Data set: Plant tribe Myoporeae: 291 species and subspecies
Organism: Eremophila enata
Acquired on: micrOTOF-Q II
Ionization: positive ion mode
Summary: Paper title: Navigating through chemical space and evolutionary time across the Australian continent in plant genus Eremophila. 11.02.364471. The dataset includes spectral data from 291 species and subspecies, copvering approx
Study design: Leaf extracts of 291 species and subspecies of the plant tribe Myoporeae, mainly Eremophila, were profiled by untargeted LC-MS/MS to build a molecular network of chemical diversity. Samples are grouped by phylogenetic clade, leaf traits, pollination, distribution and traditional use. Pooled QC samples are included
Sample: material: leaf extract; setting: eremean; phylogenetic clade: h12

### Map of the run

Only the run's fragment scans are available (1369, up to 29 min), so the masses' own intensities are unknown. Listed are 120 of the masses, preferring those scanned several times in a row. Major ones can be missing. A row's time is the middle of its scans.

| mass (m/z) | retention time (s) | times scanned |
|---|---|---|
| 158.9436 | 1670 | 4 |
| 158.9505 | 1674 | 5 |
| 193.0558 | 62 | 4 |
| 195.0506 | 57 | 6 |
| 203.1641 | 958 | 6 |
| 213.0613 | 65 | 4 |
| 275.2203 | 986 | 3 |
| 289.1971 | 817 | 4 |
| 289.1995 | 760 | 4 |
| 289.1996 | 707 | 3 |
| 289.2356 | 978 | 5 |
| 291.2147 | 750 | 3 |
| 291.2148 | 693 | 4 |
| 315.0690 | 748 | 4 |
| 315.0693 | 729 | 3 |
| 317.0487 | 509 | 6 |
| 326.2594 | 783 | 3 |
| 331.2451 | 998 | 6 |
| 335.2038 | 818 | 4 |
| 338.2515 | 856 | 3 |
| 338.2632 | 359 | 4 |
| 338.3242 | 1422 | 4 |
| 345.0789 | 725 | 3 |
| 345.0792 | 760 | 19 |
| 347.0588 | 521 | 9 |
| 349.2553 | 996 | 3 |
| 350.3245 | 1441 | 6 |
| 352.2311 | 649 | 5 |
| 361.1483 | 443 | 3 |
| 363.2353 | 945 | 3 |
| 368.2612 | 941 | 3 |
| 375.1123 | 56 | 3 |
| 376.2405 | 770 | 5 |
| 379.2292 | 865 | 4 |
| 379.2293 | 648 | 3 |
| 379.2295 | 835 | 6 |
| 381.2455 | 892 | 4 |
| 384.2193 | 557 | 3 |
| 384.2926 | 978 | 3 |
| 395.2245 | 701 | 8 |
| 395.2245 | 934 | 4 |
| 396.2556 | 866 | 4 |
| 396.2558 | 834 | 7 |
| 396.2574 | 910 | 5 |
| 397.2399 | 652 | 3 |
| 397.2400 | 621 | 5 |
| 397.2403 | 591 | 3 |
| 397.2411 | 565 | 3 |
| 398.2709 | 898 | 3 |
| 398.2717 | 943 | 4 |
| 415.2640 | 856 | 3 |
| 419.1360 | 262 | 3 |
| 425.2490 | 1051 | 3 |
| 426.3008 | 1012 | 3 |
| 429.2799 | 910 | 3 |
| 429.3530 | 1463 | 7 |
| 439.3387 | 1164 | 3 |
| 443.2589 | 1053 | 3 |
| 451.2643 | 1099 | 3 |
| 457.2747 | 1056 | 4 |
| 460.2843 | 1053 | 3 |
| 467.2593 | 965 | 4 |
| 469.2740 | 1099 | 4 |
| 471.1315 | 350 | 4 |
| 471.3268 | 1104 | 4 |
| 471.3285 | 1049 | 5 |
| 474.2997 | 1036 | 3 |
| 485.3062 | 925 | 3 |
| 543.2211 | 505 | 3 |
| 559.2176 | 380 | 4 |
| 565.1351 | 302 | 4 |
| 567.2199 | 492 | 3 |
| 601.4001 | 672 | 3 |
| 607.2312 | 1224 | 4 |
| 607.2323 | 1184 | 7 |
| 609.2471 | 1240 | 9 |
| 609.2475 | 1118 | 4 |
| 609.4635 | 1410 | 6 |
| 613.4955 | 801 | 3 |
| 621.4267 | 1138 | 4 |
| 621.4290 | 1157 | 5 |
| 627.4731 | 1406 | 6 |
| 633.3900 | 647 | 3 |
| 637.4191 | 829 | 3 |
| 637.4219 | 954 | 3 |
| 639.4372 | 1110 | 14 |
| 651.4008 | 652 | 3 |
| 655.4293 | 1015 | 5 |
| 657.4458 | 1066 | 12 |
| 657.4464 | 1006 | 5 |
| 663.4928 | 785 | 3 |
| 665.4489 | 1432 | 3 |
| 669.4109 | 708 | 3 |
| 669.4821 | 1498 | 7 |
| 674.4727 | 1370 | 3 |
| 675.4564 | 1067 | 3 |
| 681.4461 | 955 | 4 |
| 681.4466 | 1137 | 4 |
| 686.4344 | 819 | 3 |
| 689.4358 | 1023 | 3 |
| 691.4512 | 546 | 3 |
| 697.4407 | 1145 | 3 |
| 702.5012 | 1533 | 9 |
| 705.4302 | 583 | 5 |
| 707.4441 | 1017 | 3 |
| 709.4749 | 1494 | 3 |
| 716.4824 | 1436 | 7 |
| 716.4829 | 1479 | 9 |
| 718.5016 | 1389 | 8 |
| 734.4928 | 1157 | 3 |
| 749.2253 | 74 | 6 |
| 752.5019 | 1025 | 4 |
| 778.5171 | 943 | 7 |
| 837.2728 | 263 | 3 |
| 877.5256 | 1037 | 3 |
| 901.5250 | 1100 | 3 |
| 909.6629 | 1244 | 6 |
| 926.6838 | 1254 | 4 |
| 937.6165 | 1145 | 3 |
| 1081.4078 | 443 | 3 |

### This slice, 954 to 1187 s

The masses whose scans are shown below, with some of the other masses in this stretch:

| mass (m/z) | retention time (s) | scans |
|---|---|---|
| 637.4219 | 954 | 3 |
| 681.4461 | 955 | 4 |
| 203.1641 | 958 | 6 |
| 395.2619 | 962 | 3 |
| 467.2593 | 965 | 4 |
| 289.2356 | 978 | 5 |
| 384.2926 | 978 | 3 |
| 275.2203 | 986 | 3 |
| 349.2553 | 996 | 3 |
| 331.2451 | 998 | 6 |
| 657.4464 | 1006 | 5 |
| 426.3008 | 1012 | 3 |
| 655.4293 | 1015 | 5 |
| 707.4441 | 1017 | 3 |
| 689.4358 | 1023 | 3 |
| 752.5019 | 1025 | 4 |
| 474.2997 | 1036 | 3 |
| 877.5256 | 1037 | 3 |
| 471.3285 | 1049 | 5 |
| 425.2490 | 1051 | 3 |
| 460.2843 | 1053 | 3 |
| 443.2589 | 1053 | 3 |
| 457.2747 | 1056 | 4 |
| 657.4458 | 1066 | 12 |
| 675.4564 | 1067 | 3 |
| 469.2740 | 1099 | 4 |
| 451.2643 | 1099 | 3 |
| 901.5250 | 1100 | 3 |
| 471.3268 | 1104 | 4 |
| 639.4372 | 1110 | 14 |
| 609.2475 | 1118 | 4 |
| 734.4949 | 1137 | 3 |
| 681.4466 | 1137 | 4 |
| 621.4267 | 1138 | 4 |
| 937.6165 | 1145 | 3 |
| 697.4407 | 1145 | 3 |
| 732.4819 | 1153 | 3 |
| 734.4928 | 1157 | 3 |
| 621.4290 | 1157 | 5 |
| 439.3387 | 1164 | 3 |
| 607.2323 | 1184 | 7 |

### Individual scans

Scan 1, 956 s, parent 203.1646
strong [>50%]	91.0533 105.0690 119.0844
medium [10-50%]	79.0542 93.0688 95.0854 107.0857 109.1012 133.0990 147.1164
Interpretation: Composition C11H23O3+; not identified further. (p = 0.97).
Peaks: 79.0542: C6H7+ | 91.0533: C7H7+ | 93.0688: C7H9+ | 95.0854: C7H11+ | 105.0690: C8H9+ | 107.0857: C8H11+ | 109.1012: C8H13+ | 119.0844: C9H11+

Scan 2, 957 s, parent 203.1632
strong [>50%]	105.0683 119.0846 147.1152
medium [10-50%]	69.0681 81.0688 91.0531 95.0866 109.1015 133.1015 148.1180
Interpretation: Composition C11H23O3+; not identified further. (p = 0.97).
Peaks: 69.0681: C5H9+ | 81.0688: C6H9+ | 91.0531: C7H7+ | 95.0866: C7H11+ | 105.0683: C8H9+ | 109.1015: C8H13+ | 119.0846: C9H11+

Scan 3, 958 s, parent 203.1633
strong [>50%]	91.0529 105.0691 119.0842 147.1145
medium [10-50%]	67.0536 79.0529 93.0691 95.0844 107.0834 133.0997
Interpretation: Composition C11H23O3+; not identified further. (p = 0.97).
Peaks: 67.0536: C5H7+ | 79.0529: C6H7+ | 91.0529: C7H7+ | 93.0691: C7H9+ | 95.0844: C7H11+ | 105.0691: C8H9+ | 119.0842: C9H11+

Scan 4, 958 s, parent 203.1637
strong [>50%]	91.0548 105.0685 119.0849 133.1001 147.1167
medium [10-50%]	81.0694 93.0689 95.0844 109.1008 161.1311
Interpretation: Composition C11H23O3+; not identified further. (p = 0.97).
Peaks: 81.0694: C6H9+ | 91.0548: C7H7+ | 93.0689: C7H9+ | 95.0844: C7H11+ | 105.0685: C8H9+ | 109.1008: C8H13+ | 119.0849: C9H11+

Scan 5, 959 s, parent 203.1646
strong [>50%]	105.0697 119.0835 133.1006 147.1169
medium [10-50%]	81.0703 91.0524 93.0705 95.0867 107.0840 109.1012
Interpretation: Composition C11H23O3+; not identified further. (p = 0.97).
Peaks: 81.0703: C6H9+ | 91.0524: C7H7+ | 93.0705: C7H9+ | 95.0867: C7H11+ | 105.0697: C8H9+ | 107.0840: C8H11+ | 109.1012: C8H13+ | 119.0835: C9H11+

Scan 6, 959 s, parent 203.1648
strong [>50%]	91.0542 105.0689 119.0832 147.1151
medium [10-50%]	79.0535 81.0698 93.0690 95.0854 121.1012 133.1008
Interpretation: Composition C11H23O3+; not identified further. (p = 0.97).
Peaks: 79.0535: C6H7+ | 81.0698: C6H9+ | 91.0542: C7H7+ | 93.0690: C7H9+ | 95.0854: C7H11+ | 105.0689: C8H9+

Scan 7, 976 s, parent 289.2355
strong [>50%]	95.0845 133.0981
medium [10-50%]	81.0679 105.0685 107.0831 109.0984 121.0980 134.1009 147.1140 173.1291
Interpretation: Best ion formula, uncertain: C16H33O4+. Another ion of the same compound would help confirm this. Much of the strong signal is not assigned to this ion.

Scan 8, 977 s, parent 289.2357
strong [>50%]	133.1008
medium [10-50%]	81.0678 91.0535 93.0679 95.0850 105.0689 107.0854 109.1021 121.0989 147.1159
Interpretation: Best ion formula, uncertain: C16H33O4+. Another ion of the same compound would help confirm this. (p = 0.59).
Peaks: 91.0535: C7H7+ | 93.0679: C7H9+ | 95.0850: C7H11+ | 105.0689: C8H9+ | 107.0854: C8H11+ | 109.1021: C8H13+ | 147.1159: C11H15+

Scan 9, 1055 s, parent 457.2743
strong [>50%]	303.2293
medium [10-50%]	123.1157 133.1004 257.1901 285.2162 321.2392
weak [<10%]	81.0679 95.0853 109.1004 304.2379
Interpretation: C24H41O8+; most likely C24H40O8 as [M+H]+. No structure assigned. This scan alone may not settle the call. (p = 0.88).
Peaks: 81.0679: C6H9+ | 95.0853: C7H11+ | 109.1004: C8H13+ | 123.1157: C9H15+ | 303.2293: C20H31O2+ | 321.2392: C20H33O3+

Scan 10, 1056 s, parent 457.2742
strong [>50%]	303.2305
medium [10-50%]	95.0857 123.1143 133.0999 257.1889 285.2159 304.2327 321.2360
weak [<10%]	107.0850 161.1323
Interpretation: C24H41O8+; most likely C24H40O8 as [M+H]+. No structure assigned. This scan alone may not settle the call. (p = 0.89).
Peaks: 95.0857: C7H11+ | 107.0850: C8H11+ | 161.1323: C12H17+ | 303.2305: C20H31O2+

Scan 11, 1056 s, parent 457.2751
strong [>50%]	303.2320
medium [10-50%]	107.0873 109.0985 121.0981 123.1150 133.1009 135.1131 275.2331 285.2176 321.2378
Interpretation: C24H41O8+; most likely C24H40O8 as [M+H]+. No structure assigned. (p = 0.93). Class: Prenol lipids.
Peaks: 123.1150: C9H15+ | 303.2320: C20H31O2+

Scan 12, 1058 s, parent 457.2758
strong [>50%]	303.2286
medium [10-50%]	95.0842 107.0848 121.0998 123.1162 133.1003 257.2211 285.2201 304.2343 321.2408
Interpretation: C24H41O8+; most likely C24H40O8 as [M+H]+. No structure assigned. (p = 0.93). Class: Prenol lipids.
Peaks: 95.0842: C7H11+ | 107.0848: C8H11+ | 123.1162: C9H15+ | 303.2286: C20H31O2+ | 321.2408: C20H33O3+

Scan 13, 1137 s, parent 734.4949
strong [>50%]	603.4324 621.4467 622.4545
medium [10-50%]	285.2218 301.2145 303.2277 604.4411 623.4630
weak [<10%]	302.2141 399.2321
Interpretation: Tentatively the lipid PA 35:3;O2 (C38H69O10P, [M+NH4]+).

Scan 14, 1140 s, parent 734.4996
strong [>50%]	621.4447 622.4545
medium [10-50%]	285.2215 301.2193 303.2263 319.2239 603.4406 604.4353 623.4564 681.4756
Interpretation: Best ion formula, uncertain: C38H73NO10P+. (p = 0.65).
Peaks: 285.2215: C20H29O+ | 301.2193: C20H29O2+ | 319.2239: C20H31O3+ | 621.4447: C33H66O8P+ | 681.4756: C35H70O10P+

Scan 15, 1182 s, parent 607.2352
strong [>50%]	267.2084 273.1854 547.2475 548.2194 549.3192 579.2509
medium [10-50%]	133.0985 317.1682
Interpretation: Best ion formula, uncertain: C28H40NaO13+. This scan alone may not settle the call. (p = 0.74).
Peaks: 317.1682: C17H26NaO4+

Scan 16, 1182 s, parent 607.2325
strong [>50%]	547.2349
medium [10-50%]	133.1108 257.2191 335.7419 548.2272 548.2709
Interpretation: Best ion formula, uncertain: C28H40NaO13+. This scan alone may not settle the call.

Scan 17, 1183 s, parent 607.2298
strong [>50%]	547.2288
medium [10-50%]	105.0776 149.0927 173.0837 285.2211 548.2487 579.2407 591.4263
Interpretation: Best ion formula, uncertain: C28H40NaO13+. This scan alone may not settle the call.

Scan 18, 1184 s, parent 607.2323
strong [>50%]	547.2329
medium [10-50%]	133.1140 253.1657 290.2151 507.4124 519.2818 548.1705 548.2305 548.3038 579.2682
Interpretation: Best ion formula, uncertain: C28H40NaO13+. This scan alone may not settle the call.

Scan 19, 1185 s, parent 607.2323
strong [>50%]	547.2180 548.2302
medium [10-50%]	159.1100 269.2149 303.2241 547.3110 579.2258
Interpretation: Best ion formula, uncertain: C28H40NaO13+. This scan alone may not settle the call. (p = 0.81)

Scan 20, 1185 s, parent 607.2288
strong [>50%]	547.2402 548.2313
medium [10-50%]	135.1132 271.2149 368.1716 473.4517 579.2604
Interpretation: Best ion formula, uncertain: C28H40NaO13+. This scan alone may not settle the call.

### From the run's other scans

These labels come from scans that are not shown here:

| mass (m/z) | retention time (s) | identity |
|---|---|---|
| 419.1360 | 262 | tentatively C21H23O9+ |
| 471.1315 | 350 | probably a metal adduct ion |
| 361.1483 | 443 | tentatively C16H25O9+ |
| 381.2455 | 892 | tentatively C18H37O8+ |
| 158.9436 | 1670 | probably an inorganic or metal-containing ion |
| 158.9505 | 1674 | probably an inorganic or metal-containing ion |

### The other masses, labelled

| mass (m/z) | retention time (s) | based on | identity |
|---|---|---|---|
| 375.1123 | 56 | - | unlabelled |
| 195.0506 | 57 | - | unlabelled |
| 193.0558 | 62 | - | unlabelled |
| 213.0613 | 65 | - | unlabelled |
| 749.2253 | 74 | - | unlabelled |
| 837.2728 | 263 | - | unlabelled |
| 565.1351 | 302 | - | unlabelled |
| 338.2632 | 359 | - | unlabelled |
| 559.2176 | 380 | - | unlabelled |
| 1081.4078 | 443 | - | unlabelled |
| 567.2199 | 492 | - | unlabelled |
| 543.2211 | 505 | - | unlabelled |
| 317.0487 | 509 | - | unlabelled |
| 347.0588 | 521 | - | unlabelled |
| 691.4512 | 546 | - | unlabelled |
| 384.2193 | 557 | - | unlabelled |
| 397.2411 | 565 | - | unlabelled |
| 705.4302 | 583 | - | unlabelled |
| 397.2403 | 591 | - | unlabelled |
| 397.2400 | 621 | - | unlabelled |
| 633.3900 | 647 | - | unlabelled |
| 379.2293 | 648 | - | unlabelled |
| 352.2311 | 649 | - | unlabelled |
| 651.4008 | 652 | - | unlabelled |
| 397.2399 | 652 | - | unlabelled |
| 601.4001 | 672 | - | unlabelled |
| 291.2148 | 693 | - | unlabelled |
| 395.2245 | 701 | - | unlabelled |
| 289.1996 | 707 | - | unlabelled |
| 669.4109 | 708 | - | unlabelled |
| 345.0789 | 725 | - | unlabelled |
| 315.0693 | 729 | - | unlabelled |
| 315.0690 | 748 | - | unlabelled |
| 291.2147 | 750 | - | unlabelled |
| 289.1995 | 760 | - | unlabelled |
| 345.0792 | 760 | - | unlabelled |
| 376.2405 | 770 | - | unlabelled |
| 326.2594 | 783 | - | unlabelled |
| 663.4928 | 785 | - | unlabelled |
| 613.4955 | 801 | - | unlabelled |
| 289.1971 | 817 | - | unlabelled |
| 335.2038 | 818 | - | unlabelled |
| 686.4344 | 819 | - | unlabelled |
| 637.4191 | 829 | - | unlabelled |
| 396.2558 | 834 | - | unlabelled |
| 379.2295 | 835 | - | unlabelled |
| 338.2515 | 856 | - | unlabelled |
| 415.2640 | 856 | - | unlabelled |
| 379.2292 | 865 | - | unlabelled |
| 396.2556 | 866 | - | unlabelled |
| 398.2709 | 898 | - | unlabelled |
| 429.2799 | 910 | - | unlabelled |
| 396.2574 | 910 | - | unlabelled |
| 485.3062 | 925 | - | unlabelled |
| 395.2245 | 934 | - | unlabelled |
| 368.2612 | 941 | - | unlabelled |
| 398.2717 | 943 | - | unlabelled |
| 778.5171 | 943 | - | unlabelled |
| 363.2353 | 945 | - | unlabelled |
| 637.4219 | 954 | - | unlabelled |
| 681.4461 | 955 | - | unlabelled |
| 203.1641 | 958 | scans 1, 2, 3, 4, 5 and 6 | C11H23O3+ |
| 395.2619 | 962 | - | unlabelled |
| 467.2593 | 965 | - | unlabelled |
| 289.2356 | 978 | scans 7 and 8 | tentatively C16H33O4+ (the spectrum may be mixed) |
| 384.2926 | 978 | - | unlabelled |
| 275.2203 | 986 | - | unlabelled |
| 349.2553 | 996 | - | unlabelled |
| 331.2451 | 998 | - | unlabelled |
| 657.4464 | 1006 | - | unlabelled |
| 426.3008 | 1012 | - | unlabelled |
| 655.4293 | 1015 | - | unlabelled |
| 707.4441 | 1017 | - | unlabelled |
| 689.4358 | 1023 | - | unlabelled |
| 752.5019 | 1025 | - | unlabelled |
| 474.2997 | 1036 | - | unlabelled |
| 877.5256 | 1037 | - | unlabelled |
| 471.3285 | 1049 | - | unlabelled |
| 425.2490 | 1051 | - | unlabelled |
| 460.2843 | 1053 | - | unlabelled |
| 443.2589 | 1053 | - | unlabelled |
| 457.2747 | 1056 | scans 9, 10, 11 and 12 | probably C24H40O8 [M+H]+ |
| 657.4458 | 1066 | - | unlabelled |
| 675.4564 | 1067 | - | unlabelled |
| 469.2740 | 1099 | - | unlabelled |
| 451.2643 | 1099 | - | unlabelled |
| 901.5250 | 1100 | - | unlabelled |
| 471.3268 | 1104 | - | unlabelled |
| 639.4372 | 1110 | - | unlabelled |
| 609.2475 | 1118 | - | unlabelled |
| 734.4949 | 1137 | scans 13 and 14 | tentatively PA 35:3;O2, C38H69O10P [M+NH4]+ |
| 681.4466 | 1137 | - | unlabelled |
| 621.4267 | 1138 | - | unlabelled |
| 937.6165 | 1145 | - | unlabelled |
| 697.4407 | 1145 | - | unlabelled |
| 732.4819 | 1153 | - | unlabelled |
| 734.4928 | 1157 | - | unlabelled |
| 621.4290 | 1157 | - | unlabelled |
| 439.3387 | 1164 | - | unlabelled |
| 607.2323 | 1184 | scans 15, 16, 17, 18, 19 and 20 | tentatively C28H40NaO13+ |
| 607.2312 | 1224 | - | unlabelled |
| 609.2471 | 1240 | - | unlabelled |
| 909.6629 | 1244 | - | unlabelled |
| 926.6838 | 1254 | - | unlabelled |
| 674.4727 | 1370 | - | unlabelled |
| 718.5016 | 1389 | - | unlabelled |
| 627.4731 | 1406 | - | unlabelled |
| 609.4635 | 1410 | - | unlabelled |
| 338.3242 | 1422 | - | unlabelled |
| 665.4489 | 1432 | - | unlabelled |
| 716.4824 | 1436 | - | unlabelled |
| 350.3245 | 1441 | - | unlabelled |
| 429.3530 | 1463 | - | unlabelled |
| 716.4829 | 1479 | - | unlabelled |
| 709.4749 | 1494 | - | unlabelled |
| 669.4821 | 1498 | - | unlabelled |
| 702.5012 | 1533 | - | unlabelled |